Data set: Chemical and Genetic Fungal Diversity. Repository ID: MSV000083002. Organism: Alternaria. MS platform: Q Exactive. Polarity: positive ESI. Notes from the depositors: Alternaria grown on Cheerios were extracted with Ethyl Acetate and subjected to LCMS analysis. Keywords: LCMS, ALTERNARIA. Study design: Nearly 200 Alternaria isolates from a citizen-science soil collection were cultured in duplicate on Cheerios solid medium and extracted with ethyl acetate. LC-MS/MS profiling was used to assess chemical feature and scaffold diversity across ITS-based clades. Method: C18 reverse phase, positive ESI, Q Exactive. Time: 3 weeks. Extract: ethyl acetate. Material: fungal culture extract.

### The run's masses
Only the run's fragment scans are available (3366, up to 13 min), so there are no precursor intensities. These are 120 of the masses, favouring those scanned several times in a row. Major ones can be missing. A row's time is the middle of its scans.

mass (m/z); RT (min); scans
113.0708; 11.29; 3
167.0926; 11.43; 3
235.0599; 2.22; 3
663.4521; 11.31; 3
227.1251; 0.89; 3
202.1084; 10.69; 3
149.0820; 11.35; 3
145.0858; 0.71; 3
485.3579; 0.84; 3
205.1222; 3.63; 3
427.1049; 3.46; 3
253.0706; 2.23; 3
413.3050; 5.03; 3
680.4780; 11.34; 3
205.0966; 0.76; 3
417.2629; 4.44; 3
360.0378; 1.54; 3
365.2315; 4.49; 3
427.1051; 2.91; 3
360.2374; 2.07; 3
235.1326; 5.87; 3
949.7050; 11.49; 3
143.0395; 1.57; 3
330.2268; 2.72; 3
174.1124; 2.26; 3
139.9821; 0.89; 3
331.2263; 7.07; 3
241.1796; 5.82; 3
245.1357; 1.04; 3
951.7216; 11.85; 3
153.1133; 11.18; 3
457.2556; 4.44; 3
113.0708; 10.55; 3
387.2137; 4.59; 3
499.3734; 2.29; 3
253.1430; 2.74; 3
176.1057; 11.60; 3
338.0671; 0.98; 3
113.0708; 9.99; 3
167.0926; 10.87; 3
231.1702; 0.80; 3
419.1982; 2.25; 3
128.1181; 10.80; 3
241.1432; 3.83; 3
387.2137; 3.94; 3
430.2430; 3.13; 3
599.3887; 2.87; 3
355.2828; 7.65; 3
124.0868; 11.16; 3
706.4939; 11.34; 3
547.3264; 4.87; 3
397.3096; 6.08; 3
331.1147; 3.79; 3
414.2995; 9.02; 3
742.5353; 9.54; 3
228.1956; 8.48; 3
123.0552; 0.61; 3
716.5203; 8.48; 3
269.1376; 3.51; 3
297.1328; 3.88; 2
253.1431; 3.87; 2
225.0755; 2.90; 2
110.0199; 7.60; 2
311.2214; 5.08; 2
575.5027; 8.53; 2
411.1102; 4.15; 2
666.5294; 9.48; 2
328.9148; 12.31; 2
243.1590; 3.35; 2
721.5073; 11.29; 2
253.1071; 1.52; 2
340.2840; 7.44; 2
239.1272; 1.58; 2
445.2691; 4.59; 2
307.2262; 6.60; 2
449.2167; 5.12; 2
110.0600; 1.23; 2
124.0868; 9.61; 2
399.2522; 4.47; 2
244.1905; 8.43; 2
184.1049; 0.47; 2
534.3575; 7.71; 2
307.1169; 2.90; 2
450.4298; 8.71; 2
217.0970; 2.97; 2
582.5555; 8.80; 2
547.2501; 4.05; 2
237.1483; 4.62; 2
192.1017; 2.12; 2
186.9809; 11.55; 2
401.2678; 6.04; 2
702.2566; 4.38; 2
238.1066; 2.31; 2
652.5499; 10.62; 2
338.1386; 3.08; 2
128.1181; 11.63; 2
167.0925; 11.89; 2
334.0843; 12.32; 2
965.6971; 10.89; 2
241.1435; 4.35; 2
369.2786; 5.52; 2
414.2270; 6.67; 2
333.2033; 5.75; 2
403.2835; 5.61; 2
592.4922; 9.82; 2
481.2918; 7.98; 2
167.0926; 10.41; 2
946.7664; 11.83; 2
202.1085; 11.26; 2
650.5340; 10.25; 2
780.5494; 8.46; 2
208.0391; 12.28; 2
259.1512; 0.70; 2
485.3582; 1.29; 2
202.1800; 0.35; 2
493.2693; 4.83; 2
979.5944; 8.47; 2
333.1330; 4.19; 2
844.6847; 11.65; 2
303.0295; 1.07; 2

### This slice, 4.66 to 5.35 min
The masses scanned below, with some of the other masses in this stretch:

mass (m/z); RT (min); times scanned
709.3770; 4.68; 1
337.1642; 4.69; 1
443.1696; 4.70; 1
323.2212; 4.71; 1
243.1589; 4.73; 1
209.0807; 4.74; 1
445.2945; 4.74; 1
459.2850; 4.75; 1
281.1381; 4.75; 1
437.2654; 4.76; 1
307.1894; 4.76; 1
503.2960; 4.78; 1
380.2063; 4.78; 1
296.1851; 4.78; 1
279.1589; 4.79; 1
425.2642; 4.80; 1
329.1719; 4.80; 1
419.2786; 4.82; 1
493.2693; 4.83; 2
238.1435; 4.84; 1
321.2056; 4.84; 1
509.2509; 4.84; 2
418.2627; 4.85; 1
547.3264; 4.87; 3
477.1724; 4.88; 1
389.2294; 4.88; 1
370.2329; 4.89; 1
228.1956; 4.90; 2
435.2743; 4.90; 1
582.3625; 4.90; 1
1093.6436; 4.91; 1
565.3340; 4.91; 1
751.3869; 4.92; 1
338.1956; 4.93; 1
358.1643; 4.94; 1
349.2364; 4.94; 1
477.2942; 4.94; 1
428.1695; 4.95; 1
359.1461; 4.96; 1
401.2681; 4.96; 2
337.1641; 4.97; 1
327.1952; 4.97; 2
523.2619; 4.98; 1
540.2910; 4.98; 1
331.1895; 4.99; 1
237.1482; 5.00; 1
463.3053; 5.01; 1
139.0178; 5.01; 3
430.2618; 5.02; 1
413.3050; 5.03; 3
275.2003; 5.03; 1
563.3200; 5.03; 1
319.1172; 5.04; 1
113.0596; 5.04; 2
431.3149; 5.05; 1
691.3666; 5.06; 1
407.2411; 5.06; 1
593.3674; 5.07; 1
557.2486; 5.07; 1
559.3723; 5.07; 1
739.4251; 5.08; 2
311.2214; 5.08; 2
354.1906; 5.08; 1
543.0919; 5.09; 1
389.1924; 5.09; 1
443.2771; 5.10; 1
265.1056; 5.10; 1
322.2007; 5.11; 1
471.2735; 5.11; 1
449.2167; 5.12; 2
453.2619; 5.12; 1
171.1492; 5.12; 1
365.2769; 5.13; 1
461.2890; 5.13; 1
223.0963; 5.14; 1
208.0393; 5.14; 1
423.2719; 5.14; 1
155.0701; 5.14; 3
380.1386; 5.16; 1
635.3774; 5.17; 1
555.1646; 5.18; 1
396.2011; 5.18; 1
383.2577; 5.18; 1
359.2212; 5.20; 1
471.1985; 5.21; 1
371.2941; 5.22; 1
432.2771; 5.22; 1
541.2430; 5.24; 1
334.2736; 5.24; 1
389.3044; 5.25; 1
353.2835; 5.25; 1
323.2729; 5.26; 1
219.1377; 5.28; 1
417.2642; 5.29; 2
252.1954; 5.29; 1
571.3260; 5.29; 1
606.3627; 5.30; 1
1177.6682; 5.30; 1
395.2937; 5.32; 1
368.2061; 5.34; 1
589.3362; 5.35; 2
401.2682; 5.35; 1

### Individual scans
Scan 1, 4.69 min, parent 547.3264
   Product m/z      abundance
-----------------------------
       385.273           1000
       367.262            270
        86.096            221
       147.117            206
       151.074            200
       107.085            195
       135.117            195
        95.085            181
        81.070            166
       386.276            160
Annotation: Losses from the precursor: C6H10O5 to 385.273, C6H12O6 to 367.262. Fragments with one fitting formula: 147.117 C11H15+, 135.117 C10H15+, 107.085 C8H11+, 95.085 C7H11+, 86.096 C5H12N+, 81.070 C6H9+.

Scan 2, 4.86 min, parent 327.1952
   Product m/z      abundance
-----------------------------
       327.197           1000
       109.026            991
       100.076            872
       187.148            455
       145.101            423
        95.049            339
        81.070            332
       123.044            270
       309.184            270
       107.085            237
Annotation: Ion formula C21H27O3+; adduct and structure open. (p = 1.00).
Assigned peaks:
81.070 C6H9+
95.049 C6H7O+
107.085 C8H11+
123.044 C7H7O2+
145.101 C11H13+
187.148 C14H19+
309.184 C21H25O2+ (H2O lost)
327.197 precursor

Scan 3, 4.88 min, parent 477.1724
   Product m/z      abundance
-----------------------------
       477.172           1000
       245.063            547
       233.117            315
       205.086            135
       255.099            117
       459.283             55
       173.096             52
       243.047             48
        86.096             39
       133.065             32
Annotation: Ion C22H30NaO10+, likely [M+Na]+ of C22H30O10; structure open. (p = 0.97).
Assigned peaks:
133.065 C9H9O+
173.096 C12H13O+
205.086 C12H13O3+
233.117 C14H17O3+
243.047 C8H12NaO7+
245.063 C8H14NaO7+
255.099 C14H16NaO3+
477.172 precursor

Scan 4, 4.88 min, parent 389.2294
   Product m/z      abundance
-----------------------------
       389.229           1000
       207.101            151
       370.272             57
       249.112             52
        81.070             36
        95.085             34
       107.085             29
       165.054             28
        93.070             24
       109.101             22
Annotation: Ion C21H34NaO5+, likely [M+Na]+ of C21H34O5; structure open. A better scan would help confirm this. (p = 0.87).
Assigned peaks:
81.070 C6H9+
93.070 C7H9+
95.085 C7H11+
107.085 C8H11+
109.101 C8H13+
165.054 C9H9O3+
207.101 C12H15O3+
249.112 C14H17O4+
389.229 precursor

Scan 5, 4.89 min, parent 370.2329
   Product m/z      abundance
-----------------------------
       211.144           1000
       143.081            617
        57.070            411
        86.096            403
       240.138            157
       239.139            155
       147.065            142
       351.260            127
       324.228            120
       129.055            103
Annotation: Best ion formula, uncertain: C18H32N3O5+. (p = 0.83).
Assigned peaks:
57.070 C4H9+
86.096 C5H12N+
129.055 C6H9O3+
143.081 C6H11N2O2+
147.065 C6H11O4+
211.144 C11H19N2O2+
239.139 C12H19N2O3+
240.138 C16H18NO+
324.228 C17H30N3O3+ (CH2O2 lost)

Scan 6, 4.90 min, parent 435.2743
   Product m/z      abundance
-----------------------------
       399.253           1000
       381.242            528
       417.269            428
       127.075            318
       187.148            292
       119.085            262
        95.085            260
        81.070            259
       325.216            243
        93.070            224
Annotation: Ion formula C25H39O6+; adduct and structure open. (p = 0.99).
Assigned peaks:
81.070 C6H9+
93.070 C7H9+
95.085 C7H11+
119.085 C9H11+
127.075 C7H11O2+
187.148 C14H19+
325.216 C22H29O2+
381.242 C25H33O3+ (3 H2O lost)
399.253 C25H35O4+ (2 H2O lost)

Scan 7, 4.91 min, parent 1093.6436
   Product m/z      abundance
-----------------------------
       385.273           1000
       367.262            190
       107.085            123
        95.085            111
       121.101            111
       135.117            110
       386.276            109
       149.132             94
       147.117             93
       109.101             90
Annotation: Fragments with one fitting formula: 149.132 C11H17+, 147.117 C11H15+, 135.117 C10H15+, 109.101 C8H13+, 107.085 C8H11+, 95.085 C7H11+.

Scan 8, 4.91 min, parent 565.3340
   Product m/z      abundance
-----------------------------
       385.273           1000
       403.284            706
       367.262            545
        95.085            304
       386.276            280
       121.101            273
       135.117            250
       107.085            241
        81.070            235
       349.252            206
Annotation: Fragments with one fitting formula: 135.117 C10H15+, 107.085 C8H11+, 95.085 C7H11+, 81.070 C6H9+.

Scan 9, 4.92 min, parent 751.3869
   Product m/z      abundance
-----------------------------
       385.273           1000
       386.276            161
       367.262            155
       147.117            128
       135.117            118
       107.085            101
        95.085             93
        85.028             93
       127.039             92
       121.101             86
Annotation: Fragments with one fitting formula: 147.117 C11H15+, 135.117 C10H15+, 127.039 C6H7O3+, 107.085 C8H11+, 95.085 C7H11+, 85.028 C4H5O2+.

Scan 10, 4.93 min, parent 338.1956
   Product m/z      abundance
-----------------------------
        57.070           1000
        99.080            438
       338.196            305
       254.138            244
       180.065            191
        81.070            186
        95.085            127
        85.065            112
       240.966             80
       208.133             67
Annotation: Ion C18H28NO5+, likely [M+H]+ of C18H27NO5; structure open. (p = 0.92).
Assigned peaks:
57.070 C4H9+
81.070 C6H9+
85.065 C5H9O+
95.085 C7H11+
99.080 C6H11O+
180.065 C9H10NO3+
208.133 C12H18NO2+
254.138 C13H20NO4+ (C5H8O lost)
338.196 precursor

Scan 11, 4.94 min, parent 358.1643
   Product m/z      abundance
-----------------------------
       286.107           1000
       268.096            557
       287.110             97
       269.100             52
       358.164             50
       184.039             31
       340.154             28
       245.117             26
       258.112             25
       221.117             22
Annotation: Ion formula C20H24NO5+; adduct and structure open. (p = 0.98).
Assigned peaks:
268.096 C16H14NO3+ (C4H10O2 lost)
286.107 C16H16NO4+ (C4H8O lost)
358.164 precursor

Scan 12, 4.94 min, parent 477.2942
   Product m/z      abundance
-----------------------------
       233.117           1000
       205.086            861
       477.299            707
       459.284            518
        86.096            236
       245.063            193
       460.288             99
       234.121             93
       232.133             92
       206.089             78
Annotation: Losses from the precursor: H2O to 459.284. Ranked ion formulas (unconfirmed): C26H41N2O6+, score 0.57. The first would be C26H40N2O6 as [M+H]+. Under C26H41N2O6+: fragments: 459.284 C26H39N2O5+, 233.117 C14H17O3+, 232.133 C14H18NO2+, 205.086 C12H13O3+, 86.096 C5H12N+.

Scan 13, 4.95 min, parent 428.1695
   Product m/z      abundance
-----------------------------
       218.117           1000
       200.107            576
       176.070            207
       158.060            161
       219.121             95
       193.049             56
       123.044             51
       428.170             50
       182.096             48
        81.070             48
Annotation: Ion C23H26NO7+, likely [M+H]+ of C23H25NO7; structure open. (p = 0.83).
Assigned peaks:
81.070 C6H9+
123.044 C7H7O2+
158.060 C10H8NO+
176.070 C10H10NO2+
182.096 C13H12N+
193.049 C10H9O4+
200.107 C13H14NO+
218.117 C13H16NO2+
428.170 precursor
Ranked candidates for C23H25NO7 [M+H]+:
CC1CCCC(Nc2ccccc2C(=O)O)CC(=O)c2c(O)cc(O)cc2CC(=O)O1 (in silico) (0.18)
not listed (0.82)

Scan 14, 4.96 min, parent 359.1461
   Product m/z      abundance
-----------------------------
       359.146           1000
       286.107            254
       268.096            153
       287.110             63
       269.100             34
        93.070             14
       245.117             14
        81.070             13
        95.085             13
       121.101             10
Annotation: Ion formula C18H24NaO6+; adduct and structure open. Another ion of the same compound would help confirm this.

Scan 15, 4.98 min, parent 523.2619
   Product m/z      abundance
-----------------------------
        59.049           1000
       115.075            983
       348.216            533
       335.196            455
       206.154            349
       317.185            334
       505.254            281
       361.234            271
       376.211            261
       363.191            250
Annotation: Fragments with one fitting formula: 115.075 C6H11O2+, 59.049 C3H7O+.

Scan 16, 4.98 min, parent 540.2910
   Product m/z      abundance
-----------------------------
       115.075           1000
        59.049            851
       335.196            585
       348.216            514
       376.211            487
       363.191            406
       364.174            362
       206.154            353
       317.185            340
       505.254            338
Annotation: Losses from the precursor: H2O + NH3 to 505.254. Ranked ion formulas (unconfirmed): C26H42N3O9+, score 0.81. The first would be C26H41N3O9 as [M+H]+. Under C26H42N3O9+: fragments: 505.254 C26H37N2O8+, 376.211 C21H30NO5+, 364.174 C19H26NO6+, 363.191 C19H27N2O5+, 348.216 C20H30NO4+, 335.196 C18H27N2O4+, 317.185 C18H25N2O3+, 206.154 C13H20NO+, 115.075 C6H11O2+, 59.049 C3H7O+.

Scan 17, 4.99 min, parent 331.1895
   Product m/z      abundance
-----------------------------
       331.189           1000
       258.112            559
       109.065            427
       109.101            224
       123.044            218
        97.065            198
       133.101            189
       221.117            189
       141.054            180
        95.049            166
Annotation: Ion formula C20H27O4+; adduct and structure open. (p = 1.00).
Assigned peaks:
95.049 C6H7O+
97.065 C6H9O+
109.065 C7H9O+
109.101 C8H13+
123.044 C7H7O2+
133.101 C10H13+
141.054 C7H9O3+
221.117 C13H17O3+
331.189 precursor

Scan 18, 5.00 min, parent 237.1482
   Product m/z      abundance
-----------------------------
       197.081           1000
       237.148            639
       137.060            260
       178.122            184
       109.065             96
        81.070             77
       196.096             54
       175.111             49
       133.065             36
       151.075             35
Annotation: Ion formula C14H21O3+; adduct and structure open. Much of the strong signal is not assigned to this ion.

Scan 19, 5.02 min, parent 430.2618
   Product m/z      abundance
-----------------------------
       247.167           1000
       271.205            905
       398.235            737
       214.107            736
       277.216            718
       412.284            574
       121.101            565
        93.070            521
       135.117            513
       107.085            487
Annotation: Losses from the precursor: CH4O to 398.235. Fragments with one fitting formula: 135.117 C10H15+, 107.085 C8H11+, 93.070 C7H9+.

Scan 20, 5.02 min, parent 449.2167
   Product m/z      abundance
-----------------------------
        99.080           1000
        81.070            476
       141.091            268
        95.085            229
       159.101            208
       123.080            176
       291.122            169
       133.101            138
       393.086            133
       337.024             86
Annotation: Ion C24H33O8+, likely [M+H]+ of C24H32O8; structure open. (p = 0.86).
Assigned peaks:
81.070 C6H9+
95.085 C7H11+
99.080 C6H11O+
123.080 C8H11O+
133.101 C10H13+
141.091 C8H13O2+
159.101 C8H15O3+
291.122 C16H19O5+

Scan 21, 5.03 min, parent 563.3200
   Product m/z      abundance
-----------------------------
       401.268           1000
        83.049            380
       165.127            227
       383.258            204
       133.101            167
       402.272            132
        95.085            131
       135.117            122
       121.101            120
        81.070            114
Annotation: Ion C31H47O9+, likely [M+H]+ of C31H46O9; structure open. (p = 0.91).
Assigned peaks:
81.070 C6H9+
83.049 C5H7O+
95.085 C7H11+
133.101 C10H13+
135.117 C10H15+
165.127 C11H17O+
383.258 C25H35O3+
401.268 C25H37O4+

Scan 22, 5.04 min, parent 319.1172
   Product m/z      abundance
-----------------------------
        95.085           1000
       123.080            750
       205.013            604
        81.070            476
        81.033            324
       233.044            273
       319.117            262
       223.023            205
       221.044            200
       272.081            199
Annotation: Ion formula C17H19O6+; adduct and structure open. (p = 0.90).
Assigned peaks:
81.033 C5H5O+
81.070 C6H9+
95.085 C7H11+
123.080 C8H11O+
221.044 C11H9O5+ (C6H10O lost)
223.023 C10H7O6+ (C7H12 lost)
233.044 C12H9O5+ (C5H10O lost)
319.117 precursor

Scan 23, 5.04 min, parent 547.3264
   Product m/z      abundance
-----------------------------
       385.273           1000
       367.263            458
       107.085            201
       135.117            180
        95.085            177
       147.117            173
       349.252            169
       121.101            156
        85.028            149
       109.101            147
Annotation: Ion C31H47O8+, likely [M+H]+ of C31H46O8; structure open. (p = 0.85).
Assigned peaks:
85.028 C4H5O2+
95.085 C7H11+
107.085 C8H11+
109.101 C8H13+
135.117 C10H15+
147.117 C11H15+
349.252 C25H33O+
367.263 C25H35O2+
385.273 C25H37O3+

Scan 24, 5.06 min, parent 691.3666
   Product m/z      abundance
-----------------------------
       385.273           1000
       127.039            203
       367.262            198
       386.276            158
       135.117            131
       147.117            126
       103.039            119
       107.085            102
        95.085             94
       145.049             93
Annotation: Losses from the precursor: C12H20O10 to 367.262. Fragments with one fitting formula: 147.117 C11H15+, 145.049 C6H9O4+, 135.117 C10H15+, 127.039 C6H7O3+, 107.085 C8H11+, 103.039 C4H7O3+, 95.085 C7H11+. Ranked ion formulas (unconfirmed): C37H55O12+, score 0.46.

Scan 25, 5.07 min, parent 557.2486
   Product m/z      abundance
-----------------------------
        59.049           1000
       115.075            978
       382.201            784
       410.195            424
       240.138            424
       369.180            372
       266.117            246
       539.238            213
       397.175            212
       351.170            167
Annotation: Best ion formula, uncertain: C29H37N2O9+. (p = 0.65).
Assigned peaks:
59.049 C3H7O+
115.075 C6H11O2+
240.138 C16H18NO+
266.117 C17H16NO2+
351.170 C21H23N2O3+
369.180 C21H25N2O4+
382.201 C23H28NO4+
397.175 C22H25N2O5+
410.195 C24H28NO5+
539.238 C29H35N2O8+ (H2O lost)

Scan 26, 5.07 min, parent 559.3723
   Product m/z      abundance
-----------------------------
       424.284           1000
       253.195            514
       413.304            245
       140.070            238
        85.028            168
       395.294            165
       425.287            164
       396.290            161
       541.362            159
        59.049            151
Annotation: Losses from the precursor: H2O to 541.362. Ranked ion formulas (unconfirmed): C32H51N2O6+, score 0.70. Under C32H51N2O6+: peaks explained: 541.362 C32H49N2O5+, 424.284 C27H38NO3+, 413.304 C27H41O3+, 396.290 C26H38NO2+, 395.294 C27H39O2+, 253.195 C19H25+, 140.070 C7H10NO2+, 85.028 C4H5O2+, 59.049 C3H7O+.

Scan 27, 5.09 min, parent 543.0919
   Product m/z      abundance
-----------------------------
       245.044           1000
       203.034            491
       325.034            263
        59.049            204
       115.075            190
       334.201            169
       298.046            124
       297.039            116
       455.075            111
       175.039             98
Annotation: Ion C29H19O11+, likely [M+H]+ of C29H18O11; structure open. (p = 0.86).
Assigned peaks:
175.039 C10H7O3+
203.034 C11H7O4+
245.044 C13H9O5+
297.039 C16H9O6+
298.046 C16H10O6+•
325.034 C17H9O7+
455.075 C26H15O8+ (C3H4O3 lost)

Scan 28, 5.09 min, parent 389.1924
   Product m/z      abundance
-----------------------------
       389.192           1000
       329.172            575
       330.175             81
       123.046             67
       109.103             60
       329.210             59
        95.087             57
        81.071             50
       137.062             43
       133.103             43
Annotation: Ion C20H30NaO6+, likely [M+Na]+ of C20H30O6; structure open. A better scan would help confirm this. (p = 0.92).
Assigned peaks:
329.172 C18H26NaO4+ (C2H4O2 lost)
389.192 precursor

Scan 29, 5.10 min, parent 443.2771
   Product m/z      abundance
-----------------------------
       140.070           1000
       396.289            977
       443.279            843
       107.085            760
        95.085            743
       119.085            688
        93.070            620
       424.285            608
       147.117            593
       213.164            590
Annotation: Best ion formula, uncertain: C27H39O5+. A better scan would help confirm this. (p = 0.77).
Assigned peaks:
93.070 C7H9+
95.085 C7H11+
107.085 C8H11+
119.085 C9H11+
147.117 C11H15+
213.164 C16H21+
443.279 precursor

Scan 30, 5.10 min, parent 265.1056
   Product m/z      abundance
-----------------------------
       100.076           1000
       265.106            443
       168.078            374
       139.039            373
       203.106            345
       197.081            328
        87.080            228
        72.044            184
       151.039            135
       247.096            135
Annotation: Losses from the precursor: H2O to 247.096. Fragments with one fitting formula: 139.039 C7H7O3+, 100.076 C5H10NO+, 87.080 C5H11O+, 72.044 C3H6NO+.

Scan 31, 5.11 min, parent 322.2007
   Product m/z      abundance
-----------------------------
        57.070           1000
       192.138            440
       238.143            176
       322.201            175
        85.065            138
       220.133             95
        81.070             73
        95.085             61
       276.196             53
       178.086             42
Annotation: Ion C18H28NO4+, likely [M+H]+ of C18H27NO4; structure open. (p = 0.84).
Assigned peaks:
57.070 C4H9+
81.070 C6H9+
85.065 C5H9O+
95.085 C7H11+
178.086 C10H12NO2+
192.138 C12H18NO+
220.133 C13H18NO2+
238.143 C13H20NO3+ (C5H8O lost)
276.196 C17H26NO2+ (CH2O2 lost)
322.201 precursor

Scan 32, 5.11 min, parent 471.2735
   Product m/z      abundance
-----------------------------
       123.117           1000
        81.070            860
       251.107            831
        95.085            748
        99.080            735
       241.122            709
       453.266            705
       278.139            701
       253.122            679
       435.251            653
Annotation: Ion C28H39O6+, likely [M+H]+ of C28H38O6; structure open. (p = 0.84).
Assigned peaks:
81.070 C6H9+
95.085 C7H11+
99.080 C6H11O+
123.117 C9H15+
241.122 C16H17O2+
251.107 C17H15O2+
253.122 C17H17O2+
Ranked candidates for C28H38O6 [M+H]+:
Asperfloketal B, Cc1c2c(cc3c1C(O)C1OC(=O)CC4C(C)C5OC3(OC5C(C)C(C)C)C41C)CC(O)CC2 (0.21)
CC1C(O)C2(OC1(C)C)OC13CCC(C2C)C1(C)C(O)C=C1C3=CC(O)C2=CC(=O)CCC12C (0.12)
Asperfloketal A, Cc1c2c(cc3c1C(O)C1OC(=O)CC4C(C)C5OC3(OC5C(C)C(C)C)C41C)CCC(O)C2 (0.11)
CC(C)C(C)C(O)C1OC2CC3(O)C4=C(C(=O)C(O)C3(C)C2C1C)C1(C)C=CC(=O)C=C1CC4 (in silico) (0.04)
not listed (0.52)

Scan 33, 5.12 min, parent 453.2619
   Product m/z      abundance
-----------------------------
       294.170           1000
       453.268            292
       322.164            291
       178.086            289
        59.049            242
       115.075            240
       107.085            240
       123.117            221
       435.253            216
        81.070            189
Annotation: Appears at about the same time as scan 32, and together they fit one molecule, C28H38O6, as [M+H]+ there and [M+H-H2O]+ here. The ion is then C28H37O5+.
Assigned peaks:
59.049 C3H7O+
81.070 C6H9+
107.085 C8H11+
115.075 C6H11O2+
123.117 C9H15+
435.253 C28H35O4+ (H2O lost)
453.268 precursor
Ranked candidates:
CC1C(O)C2(OC1(C)C)OC13CCC(C2C)C1(C)C=CC1C3=CC(=O)C2=CC(=O)CCC21C as [M+H]+ (0.06)
CC1C(O)C2(OC1(C)C)OC13CCC(C2C)C1(C)C(O)C=C1C3=CC(O)C2=CC(=O)CCC12C as [M+H-H2O]+ (0.04)
not listed (0.90)

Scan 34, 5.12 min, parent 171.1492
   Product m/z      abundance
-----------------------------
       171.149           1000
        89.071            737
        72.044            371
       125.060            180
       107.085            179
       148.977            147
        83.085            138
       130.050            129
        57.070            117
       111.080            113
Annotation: Ion C9H19N2O+, likely [M+H]+ of C9H18N2O; structure open. (p = 0.87).
Assigned peaks:
57.070 C4H9+
72.044 C3H6NO+ (C6H13N lost)
83.085 C6H11+ (C3H8N2O lost)
89.071 C3H9N2O+ (C6H10 lost)
107.085 C8H11+
111.080 C7H11O+ (C2H8N2 lost)
171.149 precursor

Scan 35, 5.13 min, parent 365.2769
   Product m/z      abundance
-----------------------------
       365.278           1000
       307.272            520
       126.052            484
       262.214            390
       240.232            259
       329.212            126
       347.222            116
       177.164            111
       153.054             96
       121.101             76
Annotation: Likely Lauramidopropyl betaine, CCCCCCCCCCCC(=O)NCCC[N+](C)(C)CC(=O)[O-] or a close isomer (C19H38N2O3, [M+Na]+). (p = 0.80).
Assigned peaks:
126.052 C4H9NNaO2+
153.054 C8H9O3+
177.164 C13H21+
240.232 C15H30NO+
262.214 C15H29NNaO+
307.272 C17H36N2NaO+ (C2H2O2 lost)
365.278 precursor

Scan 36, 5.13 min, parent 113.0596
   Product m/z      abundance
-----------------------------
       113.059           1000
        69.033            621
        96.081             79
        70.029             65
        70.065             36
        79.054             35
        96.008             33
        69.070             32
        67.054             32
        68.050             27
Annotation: [M+H-H2O]+ of C6H10O3; best candidate, uncertain: (Hydroxyethyl)methacrylate, C=C(C)C(=O)OCCO. (p = 0.67).
Assigned peaks:
67.054 C5H7+ (CH2O2 lost)
69.033 C4H5O+ (C2H4O lost)
69.070 C5H9+ (CO2 lost)
113.059 precursor
Ranked candidates for C6H10O3 [M+H-H2O]+:
(Hydroxyethyl)methacrylate, C=C(C)C(=O)OCCO (0.67)
not listed (0.33)

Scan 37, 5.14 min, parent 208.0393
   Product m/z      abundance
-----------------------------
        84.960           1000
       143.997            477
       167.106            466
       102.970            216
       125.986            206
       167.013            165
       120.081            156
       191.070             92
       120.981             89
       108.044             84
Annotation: No annotation.

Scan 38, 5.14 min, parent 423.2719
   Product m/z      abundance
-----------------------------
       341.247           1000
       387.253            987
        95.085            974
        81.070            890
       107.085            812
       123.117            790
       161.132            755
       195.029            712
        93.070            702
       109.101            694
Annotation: Best ion formula, uncertain: C24H39O6+. Another ion of the same compound would help confirm this. (p = 0.69).
Assigned peaks:
81.070 C6H9+
93.070 C7H9+
95.085 C7H11+
107.085 C8H11+
109.101 C8H13+
123.117 C9H15+
161.132 C12H17+
195.029 C9H7O5+
341.247 C23H33O2+
387.253 C24H35O4+ (2 H2O lost)

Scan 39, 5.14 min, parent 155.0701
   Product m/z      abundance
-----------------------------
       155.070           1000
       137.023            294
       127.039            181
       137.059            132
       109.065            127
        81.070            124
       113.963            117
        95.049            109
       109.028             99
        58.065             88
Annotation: Ion C8H11O3+, likely [M+H]+ of C8H10O3; structure open. (p = 0.74).
Assigned peaks:
81.070 C6H9+ (C2H2O3 lost)
95.049 C6H7O+ (C2H4O2 lost)
109.028 C6H5O2+ (C2H6O lost)
109.065 C7H9O+ (CH2O2 lost)
127.039 C6H7O3+ (C2H4 lost)
137.059 C8H9O2+ (H2O lost)
155.070 precursor

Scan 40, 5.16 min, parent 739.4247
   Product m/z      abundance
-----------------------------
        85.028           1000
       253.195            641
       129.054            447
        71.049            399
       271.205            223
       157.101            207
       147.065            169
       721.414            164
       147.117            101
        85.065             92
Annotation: [M+H]+ of C39H62O13; a weak lead is CC1OC(OC2C(OC3CCC4(C)C(=CCC5C4CCC4(C)C5CC5OC6(CCC(CO)CO6)C(C)C54)C3)OC(CO)C(O)C2O)C(O)C(O)C1O or something close to it. (p = 0.52). Likely class: Steroids and steroid derivatives.
Assigned peaks:
71.049 C4H7O+
85.028 C4H5O2+
85.065 C5H9O+
129.054 C6H9O3+
147.065 C6H11O4+
147.117 C11H15+
157.101 C12H13+
253.195 C19H25+
271.205 C19H27O+
721.414 C39H61O12+ (H2O lost)

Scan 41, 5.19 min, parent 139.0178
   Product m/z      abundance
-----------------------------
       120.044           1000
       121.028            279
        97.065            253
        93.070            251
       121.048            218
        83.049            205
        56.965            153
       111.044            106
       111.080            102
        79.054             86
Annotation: Likely calcium adduct ion: CaC4H7N2O+. A better scan would help confirm this. (p = 0.77)

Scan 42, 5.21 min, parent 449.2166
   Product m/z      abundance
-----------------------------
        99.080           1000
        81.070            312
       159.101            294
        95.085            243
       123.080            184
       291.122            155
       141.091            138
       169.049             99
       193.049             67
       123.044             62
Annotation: Ion C24H33O8+, likely [M+H]+ of C24H32O8; structure open. (p = 0.87).
Assigned peaks:
81.070 C6H9+
95.085 C7H11+
99.080 C6H11O+
123.044 C7H7O2+
123.080 C8H11O+
141.091 C8H13O2+
159.101 C8H15O3+
169.049 C8H9O4+
193.049 C10H9O4+
291.122 C16H19O5+

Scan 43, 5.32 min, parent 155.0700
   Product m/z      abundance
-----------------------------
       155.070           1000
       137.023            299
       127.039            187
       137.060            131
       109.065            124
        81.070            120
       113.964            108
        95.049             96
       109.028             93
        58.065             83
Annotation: Ion C8H11O3+, likely [M+H]+ of C8H10O3; structure open. (p = 0.74).
Assigned peaks:
81.070 C6H9+ (C2H2O3 lost)
95.049 C6H7O+ (C2H4O2 lost)
109.028 C6H5O2+ (C2H6O lost)
109.065 C7H9O+ (CH2O2 lost)
127.039 C6H7O3+ (C2H4 lost)
137.060 C8H9O2+ (H2O lost)
155.070 precursor

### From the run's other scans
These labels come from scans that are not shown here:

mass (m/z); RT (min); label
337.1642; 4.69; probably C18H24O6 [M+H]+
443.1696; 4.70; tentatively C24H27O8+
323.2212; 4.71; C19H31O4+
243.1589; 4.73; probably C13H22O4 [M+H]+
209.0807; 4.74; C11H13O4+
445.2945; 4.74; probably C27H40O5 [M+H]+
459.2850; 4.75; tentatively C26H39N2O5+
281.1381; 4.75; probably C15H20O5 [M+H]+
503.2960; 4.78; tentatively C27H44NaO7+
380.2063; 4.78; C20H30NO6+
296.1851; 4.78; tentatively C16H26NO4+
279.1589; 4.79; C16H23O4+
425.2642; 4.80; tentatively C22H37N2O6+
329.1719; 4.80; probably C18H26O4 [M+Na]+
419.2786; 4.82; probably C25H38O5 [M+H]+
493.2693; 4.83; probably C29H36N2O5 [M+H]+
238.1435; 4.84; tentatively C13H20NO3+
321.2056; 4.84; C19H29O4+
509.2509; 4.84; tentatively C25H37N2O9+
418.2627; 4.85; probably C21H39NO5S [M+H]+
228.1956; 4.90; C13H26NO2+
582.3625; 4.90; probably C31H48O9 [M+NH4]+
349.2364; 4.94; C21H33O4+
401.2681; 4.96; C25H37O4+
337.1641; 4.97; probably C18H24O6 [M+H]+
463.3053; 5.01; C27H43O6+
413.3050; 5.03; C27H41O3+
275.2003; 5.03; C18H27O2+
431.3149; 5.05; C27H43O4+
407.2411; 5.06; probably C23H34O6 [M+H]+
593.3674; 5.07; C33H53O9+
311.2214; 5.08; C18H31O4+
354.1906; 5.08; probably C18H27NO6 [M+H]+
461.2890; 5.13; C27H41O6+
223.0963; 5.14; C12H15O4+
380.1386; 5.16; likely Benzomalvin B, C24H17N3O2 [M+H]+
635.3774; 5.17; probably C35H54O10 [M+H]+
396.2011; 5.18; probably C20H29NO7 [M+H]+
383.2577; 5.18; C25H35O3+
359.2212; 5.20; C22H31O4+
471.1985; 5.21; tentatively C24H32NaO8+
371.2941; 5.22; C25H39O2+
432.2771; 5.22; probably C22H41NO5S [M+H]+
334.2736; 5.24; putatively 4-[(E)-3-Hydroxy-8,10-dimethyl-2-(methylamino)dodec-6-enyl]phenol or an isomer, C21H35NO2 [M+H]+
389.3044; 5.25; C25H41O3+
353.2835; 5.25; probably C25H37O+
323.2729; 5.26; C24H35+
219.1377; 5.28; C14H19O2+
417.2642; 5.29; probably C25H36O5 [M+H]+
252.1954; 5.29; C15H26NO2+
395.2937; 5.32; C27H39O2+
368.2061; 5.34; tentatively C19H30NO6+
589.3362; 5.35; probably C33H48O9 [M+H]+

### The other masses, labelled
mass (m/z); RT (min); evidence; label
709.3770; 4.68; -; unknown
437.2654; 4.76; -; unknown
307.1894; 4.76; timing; probably [M+H]+ of the molecule that gives 329.1719 (C18H26O4)
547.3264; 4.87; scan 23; probably C31H46O8 [M+H]+
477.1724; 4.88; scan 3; probably C22H30O10 [M+Na]+
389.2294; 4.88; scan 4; probably C21H34O5 [M+Na]+
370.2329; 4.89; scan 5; tentatively C18H32N3O5+
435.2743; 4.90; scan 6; C25H39O6+
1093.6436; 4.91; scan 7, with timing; probably [2M+H]+ of the molecule that gives 547.3264 (C31H46O8)
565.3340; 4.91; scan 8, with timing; probably [M+H]+ of the molecule that gives 582.3625 (C31H48O9)
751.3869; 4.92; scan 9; unknown
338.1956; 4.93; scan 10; probably C18H27NO5 [M+H]+
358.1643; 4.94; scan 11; C20H24NO5+
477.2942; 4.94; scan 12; unknown
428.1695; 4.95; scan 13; probably C23H25NO7 [M+H]+
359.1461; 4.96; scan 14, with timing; probably [M+Na]+ of the molecule that gives 337.1641 (C18H24O6)
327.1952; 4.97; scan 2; C21H27O3+
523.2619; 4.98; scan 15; unknown
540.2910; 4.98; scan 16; unknown
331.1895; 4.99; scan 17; C20H27O4+
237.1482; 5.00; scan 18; probably C14H21O3+ (the spectrum may be mixed)
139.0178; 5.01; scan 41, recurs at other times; probably a calcium adduct ion (perhaps background, or a peak's tail)
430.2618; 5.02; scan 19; unknown
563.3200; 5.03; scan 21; probably C31H46O9 [M+H]+
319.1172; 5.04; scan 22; C17H19O6+
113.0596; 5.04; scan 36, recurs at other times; tentatively (Hydroxyethyl)methacrylate, C6H10O3 [M+H-H2O]+, usually a lab contaminant (perhaps background, or a peak's tail)
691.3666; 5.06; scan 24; unknown
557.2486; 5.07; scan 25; tentatively C29H37N2O9+
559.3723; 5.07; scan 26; unknown
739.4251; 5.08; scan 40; tentatively CC1OC(OC2C(OC3CCC4(C)C(=CCC5C4CCC4(C)C5CC5OC6(CCC(CO)CO6)C(C)C54)C3)OC(CO)C(O)C2O)C(O)C(O)C1O or an isomer, C39H62O13 [M+H]+
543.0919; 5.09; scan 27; probably C29H18O11 [M+H]+
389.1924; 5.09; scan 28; probably C20H30O6 [M+Na]+
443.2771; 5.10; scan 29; tentatively C27H39O5+
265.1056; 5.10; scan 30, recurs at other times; unknown (perhaps background, or a peak's tail)
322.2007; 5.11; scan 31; probably C18H27NO4 [M+H]+
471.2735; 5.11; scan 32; probably C28H38O6 [M+H]+
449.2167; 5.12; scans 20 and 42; probably C24H32O8 [M+H]+
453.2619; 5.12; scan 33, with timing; probably [M+H-H2O]+ of the molecule that gives 471.2735 (C28H38O6)
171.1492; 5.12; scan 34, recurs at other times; probably C9H18N2O [M+H]+ (perhaps background, or a peak's tail)
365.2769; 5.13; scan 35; likely Lauramidopropyl betaine or an isomer, C19H38N2O3 [M+Na]+, usually a lab contaminant
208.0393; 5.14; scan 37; unknown
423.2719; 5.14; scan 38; tentatively C24H39O6+
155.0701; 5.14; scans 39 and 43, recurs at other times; probably C8H10O3 [M+H]+ (perhaps background, or a peak's tail)
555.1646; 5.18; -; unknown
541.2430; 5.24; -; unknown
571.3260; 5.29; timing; probably [M+H-H2O]+ of the molecule that gives 589.3362 (C33H48O9)
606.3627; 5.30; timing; probably [M+NH4]+ of the molecule that gives 589.3362 (C33H48O9)
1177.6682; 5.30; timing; probably [2M+H]+ of the molecule that gives 589.3362 (C33H48O9)
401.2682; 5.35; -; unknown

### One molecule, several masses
- At 4.80 min, 2 masses probably come from one molecule, C18H26O4: 329.1719 [M+Na]+ and 307.1894 [M+H]+.
- At 4.87 min, 2 masses probably come from one molecule, C31H46O8: 547.3264 [M+H]+ and 1093.6436 [2M+H]+.
- At 4.90 min, 2 masses probably come from one molecule, C31H48O9: 582.3625 [M+NH4]+ and 565.3340 [M+H]+.
- At 4.97 min, 2 masses probably come from one molecule, C18H24O6: 337.1641 [M+H]+ and 359.1461 [M+Na]+.
- At 5.11 min, 2 masses probably come from one molecule, C28H38O6: 471.2735 [M+H]+ and 453.2619 [M+H-H2O]+.
- At 5.35 min, 4 masses probably come from one molecule, C33H48O9: 589.3362 [M+H]+, 606.3627 [M+NH4]+, 571.3260 [M+H-H2O]+ and 1177.6682 [2M+H]+.